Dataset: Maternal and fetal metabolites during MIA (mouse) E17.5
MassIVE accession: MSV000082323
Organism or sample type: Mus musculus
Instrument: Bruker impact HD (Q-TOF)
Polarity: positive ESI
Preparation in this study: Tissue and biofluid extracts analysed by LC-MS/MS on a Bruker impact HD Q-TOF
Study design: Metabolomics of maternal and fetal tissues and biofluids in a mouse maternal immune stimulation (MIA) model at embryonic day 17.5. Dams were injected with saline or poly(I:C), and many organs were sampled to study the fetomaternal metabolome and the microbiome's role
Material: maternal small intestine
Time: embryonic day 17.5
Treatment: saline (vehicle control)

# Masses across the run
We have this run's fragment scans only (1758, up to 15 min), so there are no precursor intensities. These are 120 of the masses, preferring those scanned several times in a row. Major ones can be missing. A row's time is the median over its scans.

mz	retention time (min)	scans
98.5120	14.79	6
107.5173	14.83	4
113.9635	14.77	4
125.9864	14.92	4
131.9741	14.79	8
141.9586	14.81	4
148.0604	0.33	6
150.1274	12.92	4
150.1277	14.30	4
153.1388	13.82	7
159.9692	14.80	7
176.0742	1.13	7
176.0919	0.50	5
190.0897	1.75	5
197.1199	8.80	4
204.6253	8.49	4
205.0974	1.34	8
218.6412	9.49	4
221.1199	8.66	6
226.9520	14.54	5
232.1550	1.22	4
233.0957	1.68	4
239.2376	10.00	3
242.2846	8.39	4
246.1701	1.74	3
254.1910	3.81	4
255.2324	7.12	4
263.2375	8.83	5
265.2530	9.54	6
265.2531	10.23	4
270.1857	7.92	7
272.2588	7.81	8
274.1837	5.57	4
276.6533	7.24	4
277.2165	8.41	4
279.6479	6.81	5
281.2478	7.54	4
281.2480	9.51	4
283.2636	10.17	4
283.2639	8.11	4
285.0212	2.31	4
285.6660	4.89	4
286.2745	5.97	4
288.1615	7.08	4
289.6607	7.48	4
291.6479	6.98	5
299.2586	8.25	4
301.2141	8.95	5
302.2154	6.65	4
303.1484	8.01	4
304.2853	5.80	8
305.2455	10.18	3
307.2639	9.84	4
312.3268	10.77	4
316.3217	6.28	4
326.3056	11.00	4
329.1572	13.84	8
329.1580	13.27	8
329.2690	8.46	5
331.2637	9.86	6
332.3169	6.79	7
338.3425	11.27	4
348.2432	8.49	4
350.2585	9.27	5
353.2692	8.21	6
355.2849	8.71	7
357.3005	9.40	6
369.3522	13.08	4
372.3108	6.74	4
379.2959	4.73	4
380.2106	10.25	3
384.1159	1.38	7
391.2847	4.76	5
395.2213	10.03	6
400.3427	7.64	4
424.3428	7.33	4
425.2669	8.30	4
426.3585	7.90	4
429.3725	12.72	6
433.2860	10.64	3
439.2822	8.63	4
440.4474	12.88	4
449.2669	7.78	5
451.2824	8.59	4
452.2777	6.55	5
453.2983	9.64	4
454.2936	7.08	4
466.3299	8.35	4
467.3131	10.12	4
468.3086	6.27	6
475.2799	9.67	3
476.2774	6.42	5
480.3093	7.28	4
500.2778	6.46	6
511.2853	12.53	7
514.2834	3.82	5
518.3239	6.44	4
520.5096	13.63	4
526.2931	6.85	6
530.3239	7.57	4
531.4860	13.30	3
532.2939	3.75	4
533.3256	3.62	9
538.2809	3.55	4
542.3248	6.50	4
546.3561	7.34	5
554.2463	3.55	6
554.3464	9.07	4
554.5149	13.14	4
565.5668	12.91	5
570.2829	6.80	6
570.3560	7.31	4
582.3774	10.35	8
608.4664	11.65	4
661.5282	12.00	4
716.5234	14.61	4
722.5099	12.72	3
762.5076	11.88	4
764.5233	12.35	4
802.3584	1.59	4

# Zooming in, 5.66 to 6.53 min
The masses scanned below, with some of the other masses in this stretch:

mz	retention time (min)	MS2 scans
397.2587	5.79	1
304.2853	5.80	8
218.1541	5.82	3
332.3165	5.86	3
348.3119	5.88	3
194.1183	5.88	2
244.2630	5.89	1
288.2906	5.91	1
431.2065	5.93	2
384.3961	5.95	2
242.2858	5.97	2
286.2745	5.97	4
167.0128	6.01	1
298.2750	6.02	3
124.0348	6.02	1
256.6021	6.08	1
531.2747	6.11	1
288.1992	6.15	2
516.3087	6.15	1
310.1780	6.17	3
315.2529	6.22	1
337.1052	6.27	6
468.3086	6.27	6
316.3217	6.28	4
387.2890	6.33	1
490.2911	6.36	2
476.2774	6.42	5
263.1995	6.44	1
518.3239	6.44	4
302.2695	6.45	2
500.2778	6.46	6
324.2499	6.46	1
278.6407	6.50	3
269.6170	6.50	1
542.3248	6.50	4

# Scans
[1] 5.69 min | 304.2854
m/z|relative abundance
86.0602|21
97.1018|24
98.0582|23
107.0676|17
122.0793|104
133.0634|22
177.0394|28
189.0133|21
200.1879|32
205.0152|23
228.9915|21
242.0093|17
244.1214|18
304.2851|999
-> Tentative composition C17H38NO3+. A better scan would help confirm this.

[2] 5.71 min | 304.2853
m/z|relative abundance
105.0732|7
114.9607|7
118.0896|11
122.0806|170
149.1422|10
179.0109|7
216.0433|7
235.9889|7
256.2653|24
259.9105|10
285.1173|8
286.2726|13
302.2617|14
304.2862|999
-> Tentative composition C17H38NO3+.
Peaks:
  m/z 122.0806 C4H12NO3+
  m/z 304.2862 C17H38NO3+ precursor

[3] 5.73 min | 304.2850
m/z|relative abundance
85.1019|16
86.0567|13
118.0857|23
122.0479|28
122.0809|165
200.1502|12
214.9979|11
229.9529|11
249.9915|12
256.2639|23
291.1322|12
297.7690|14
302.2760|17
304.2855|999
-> Ion C17H38NO3+, likely [M+H]+ of C17H37NO3; structure open.
Peaks:
  m/z 85.1019 C6H13+
  m/z 118.0857 C5H12NO2+
  m/z 122.0809 C4H12NO3+
  m/z 256.2639 C16H34NO+ (loss of CH4O2)
  m/z 304.2855 C17H38NO3+ precursor

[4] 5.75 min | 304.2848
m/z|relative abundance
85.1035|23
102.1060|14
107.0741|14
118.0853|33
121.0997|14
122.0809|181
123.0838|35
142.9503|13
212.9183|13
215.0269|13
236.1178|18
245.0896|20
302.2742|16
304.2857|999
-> Tentative composition C17H38NO3+.
Peaks:
  m/z 118.0853 C5H12NO2+
  m/z 122.0809 C4H12NO3+
  m/z 304.2857 C17H38NO3+ precursor

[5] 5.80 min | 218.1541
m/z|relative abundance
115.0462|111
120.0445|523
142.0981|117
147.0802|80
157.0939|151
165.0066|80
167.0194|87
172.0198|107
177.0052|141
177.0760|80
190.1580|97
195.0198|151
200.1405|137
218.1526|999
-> Ion C14H20NO+, likely [M+H]+ of C14H19NO; structure open.

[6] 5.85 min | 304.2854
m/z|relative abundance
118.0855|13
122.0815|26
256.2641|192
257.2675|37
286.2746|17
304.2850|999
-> [M+H]+ of C17H37NO3; a weak lead is N,N-bis(2-hydroxyethyl)tridecan-1-amine oxide, CCCCCCCCCCCCC[N+]([O-])(CCO)CCO or something close to it. Likely class: Organonitrogen compounds.
Peaks:
  m/z 118.0855 C5H12NO2+
  m/z 122.0815 C4H12NO3+
  m/z 256.2641 C16H34NO+ (loss of CH4O2)
  m/z 286.2746 C17H36NO2+ (loss of H2O)
  m/z 304.2850 C17H38NO3+ precursor
Possible structures for C17H37NO3 [M+H]+ (probability):
  0.40 N,N-bis(2-hydroxyethyl)tridecan-1-amine oxide, CCCCCCCCCCCCC[N+]([O-])(CCO)CCO
  0.60 not listed

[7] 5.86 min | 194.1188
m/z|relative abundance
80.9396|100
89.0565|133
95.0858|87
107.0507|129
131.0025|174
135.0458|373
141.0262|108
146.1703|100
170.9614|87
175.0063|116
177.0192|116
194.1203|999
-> Precursor loses C3H9N to 135.0458. Low-mass fragments fit 95.0858 C7H11+.

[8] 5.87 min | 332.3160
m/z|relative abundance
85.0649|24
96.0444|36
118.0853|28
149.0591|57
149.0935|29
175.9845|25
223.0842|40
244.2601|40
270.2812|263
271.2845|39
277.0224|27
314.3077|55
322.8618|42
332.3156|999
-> Tentative composition C19H42NO3+. A better scan would help confirm this.

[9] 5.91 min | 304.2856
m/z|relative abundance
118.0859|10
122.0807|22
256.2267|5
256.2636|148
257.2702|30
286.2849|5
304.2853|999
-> [M+H]+ of C17H37NO3; a weak lead is N,N-bis(2-hydroxyethyl)tridecan-1-amine oxide, CCCCCCCCCCCCC[N+]([O-])(CCO)CCO or something close to it. Likely class: Organonitrogen compounds.
Peaks:
  m/z 118.0859 C5H12NO2+
  m/z 122.0807 C4H12NO3+
  m/z 256.2636 C16H34NO+ (loss of CH4O2)
  m/z 304.2853 C17H38NO3+ precursor
Possible structures for C17H37NO3 [M+H]+ (probability):
  0.40 N,N-bis(2-hydroxyethyl)tridecan-1-amine oxide, CCCCCCCCCCCCC[N+]([O-])(CCO)CCO
  0.60 not listed

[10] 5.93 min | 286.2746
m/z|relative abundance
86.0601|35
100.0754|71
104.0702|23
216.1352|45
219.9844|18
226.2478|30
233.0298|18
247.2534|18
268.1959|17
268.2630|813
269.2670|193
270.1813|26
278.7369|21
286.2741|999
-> Ion C17H36NO2+, likely [M+H]+ of C17H35NO2; structure open. A better scan would help confirm this.
Peaks:
  m/z 86.0601 C4H8NO+
  m/z 100.0754 C5H10NO+
  m/z 268.2630 C17H34NO+ (loss of H2O)
  m/z 286.2741 C17H36NO2+ precursor
Possible structures for C17H35NO2 [M+H]+ (probability):
  0.09 3-dehydro-15-methylhexadecasphinganine, CC(C)CCCCCCCCCCCC(=O)C(N)CO
  0.03 3-hydroxy-N-methylhexadecanamide, CCCCCCCCCCCCCC(O)CC(=O)NC
  0.88 not listed

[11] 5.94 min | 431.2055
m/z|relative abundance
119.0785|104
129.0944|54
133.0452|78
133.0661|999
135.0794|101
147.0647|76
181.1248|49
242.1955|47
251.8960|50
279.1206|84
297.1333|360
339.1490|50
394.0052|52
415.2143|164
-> Tentative composition C24H31O7+. A better scan would help confirm this.

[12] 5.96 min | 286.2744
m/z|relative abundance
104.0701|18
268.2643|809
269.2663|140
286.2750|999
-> Ion C17H36NO2+, likely [M+H]+ of C17H35NO2; structure open.
Peaks:
  m/z 268.2643 C17H34NO+ (loss of H2O)
  m/z 286.2750 C17H36NO2+ precursor

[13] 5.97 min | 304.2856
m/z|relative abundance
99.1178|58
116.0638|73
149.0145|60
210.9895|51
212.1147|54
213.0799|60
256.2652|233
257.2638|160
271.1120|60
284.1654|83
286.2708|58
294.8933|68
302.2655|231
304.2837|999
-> Tentative composition C17H38NO3+. A better scan would help confirm this.

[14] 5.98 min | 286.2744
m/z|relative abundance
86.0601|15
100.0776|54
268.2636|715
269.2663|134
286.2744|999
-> Ion C17H36NO2+, likely [M+H]+ of C17H35NO2; structure open. A better scan would help confirm this.
Peaks:
  m/z 268.2636 C17H34NO+ (loss of H2O)
  m/z 286.2744 C17H36NO2+ precursor
Possible structures for C17H35NO2 [M+H]+ (probability):
  0.09 3-dehydro-15-methylhexadecasphinganine, CC(C)CCCCCCCCCCCC(=O)C(N)CO
  0.03 3-hydroxy-N-methylhexadecanamide, CCCCCCCCCCCCCC(O)CC(=O)NC
  0.88 not listed

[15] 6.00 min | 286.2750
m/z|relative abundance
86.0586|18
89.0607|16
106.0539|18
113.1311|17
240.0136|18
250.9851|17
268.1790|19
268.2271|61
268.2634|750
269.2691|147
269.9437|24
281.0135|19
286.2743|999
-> Ion C17H36NO2+, likely [M+H]+ of C17H35NO2; structure open. A better scan would help confirm this.
Peaks:
  m/z 268.2634 C17H34NO+ (loss of H2O)
  m/z 286.2743 C17H36NO2+ precursor
Possible structures for C17H35NO2 [M+H]+ (probability):
  0.09 3-dehydro-15-methylhexadecasphinganine, CC(C)CCCCCCCCCCCC(=O)C(N)CO
  0.03 3-hydroxy-N-methylhexadecanamide, CCCCCCCCCCCCCC(O)CC(=O)NC
  0.88 not listed

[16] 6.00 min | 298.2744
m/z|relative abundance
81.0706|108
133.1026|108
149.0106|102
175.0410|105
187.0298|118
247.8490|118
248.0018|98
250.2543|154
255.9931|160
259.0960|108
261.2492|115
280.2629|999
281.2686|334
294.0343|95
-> The ion is C18H36NO2+.

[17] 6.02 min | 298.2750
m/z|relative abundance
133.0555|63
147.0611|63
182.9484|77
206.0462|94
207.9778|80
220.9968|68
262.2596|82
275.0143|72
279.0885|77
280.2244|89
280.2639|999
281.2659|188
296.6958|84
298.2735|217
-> Tentative composition C18H36NO2+.
Peaks:
  m/z 280.2639 C18H34NO+ (loss of H2O)
  m/z 298.2735 C18H36NO2+ precursor

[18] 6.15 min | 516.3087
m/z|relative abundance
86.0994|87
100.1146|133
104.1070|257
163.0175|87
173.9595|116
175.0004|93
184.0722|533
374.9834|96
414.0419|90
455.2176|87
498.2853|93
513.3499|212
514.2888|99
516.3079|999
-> [M+H]+ of LPC 18:4, C26H46NO7P (rule-based lipid annotation).
Peaks:
  m/z 104.1070 C5H14NO+
  m/z 173.9595 C4HNO5P+
  m/z 175.0004 C2H8O7P+
  m/z 516.3079 C26H47NO7P+ precursor

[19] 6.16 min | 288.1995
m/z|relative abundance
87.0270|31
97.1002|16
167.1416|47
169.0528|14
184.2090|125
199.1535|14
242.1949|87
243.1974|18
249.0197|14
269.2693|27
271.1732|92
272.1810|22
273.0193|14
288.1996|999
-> Tentative composition C15H30NO2S+.

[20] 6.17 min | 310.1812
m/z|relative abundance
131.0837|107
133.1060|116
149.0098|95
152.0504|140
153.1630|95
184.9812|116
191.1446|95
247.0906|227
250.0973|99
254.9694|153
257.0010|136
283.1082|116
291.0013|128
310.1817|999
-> Tentative composition C15H29NNaO2S+. Another ion of the same compound would help confirm this.

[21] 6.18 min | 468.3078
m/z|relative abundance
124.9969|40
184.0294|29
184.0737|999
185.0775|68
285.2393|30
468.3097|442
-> The ion is C22H47NO7P+. Likely class: Glycerophospholipids.
Peaks:
  m/z 184.0737 C5H15NO4P+
  m/z 468.3097 C22H47NO7P+ precursor

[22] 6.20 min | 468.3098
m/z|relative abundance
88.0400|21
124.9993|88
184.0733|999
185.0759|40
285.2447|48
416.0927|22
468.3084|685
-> The ion is C22H47NO7P+. A better scan would help confirm this.
Peaks:
  m/z 124.9993 C2H6O4P+
  m/z 184.0733 C5H15NO4P+
  m/z 468.3084 C22H47NO7P+ precursor

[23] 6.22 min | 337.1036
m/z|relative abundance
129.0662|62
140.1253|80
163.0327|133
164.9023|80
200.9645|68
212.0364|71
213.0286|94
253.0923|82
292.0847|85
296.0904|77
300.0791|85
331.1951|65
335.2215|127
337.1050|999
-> Low-mass fragments fit 129.0662 C5H9N2O2+.

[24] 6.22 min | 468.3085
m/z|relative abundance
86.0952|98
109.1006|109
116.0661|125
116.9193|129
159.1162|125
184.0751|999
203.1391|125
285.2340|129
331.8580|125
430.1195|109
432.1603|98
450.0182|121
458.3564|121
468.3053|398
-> Tentative composition C22H47NO7P+. Likely class: Glycerophospholipids.
Peaks:
  m/z 109.1006 C8H13+
  m/z 159.1162 C12H15+
  m/z 184.0751 C12H10NO+
  m/z 468.3053 C22H47NO7P+ precursor

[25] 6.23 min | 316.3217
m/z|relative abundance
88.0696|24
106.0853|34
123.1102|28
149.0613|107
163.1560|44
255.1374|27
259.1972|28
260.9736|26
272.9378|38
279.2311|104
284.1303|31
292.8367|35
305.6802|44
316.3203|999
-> Tentative composition C19H42NO2+. A better scan would help confirm this.

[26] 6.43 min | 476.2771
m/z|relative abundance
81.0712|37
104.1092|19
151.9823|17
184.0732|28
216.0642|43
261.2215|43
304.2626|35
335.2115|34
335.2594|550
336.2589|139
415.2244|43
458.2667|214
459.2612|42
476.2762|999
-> The ion is C23H43NO7P+.

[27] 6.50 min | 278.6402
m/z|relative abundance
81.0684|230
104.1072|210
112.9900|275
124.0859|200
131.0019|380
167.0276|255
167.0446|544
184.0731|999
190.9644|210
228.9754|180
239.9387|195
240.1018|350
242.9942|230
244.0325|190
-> No annotation.

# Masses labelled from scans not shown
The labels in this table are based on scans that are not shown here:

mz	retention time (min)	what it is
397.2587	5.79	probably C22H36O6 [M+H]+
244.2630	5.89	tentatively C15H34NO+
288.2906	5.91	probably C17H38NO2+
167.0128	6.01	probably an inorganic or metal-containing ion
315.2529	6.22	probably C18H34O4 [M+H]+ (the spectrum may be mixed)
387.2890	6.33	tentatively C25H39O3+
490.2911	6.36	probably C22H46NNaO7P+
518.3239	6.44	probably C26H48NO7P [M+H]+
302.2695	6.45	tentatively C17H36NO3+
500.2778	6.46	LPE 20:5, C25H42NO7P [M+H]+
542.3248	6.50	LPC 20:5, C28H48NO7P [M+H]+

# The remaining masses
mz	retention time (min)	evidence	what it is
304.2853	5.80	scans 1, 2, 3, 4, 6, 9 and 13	tentatively N,N-bis(2-hydroxyethyl)tridecan-1-amine oxide or an isomer, C17H37NO3 [M+H]+, usually a lab contaminant
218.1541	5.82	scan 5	probably C14H19NO [M+H]+
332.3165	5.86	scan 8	tentatively C19H42NO3+
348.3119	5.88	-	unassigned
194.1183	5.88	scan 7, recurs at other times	unassigned (perhaps background, or a peak's tail)
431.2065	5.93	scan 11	tentatively C24H31O7+
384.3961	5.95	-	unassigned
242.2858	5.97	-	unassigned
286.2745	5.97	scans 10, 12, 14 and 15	probably C17H35NO2 [M+H]+
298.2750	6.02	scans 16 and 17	probably C18H36NO2+
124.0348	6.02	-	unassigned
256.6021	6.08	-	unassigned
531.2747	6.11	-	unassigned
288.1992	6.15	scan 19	tentatively C15H30NO2S+
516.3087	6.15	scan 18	LPC 18:4, C26H46NO7P [M+H]+
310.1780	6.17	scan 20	tentatively C15H29NNaO2S+
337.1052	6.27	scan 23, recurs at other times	unassigned (perhaps background, or a peak's tail)
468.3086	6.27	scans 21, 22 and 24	C22H47NO7P+
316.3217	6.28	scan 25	tentatively C19H42NO2+
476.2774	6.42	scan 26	probably C23H43NO7P+
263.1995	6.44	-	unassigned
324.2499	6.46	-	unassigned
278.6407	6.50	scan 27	unassigned
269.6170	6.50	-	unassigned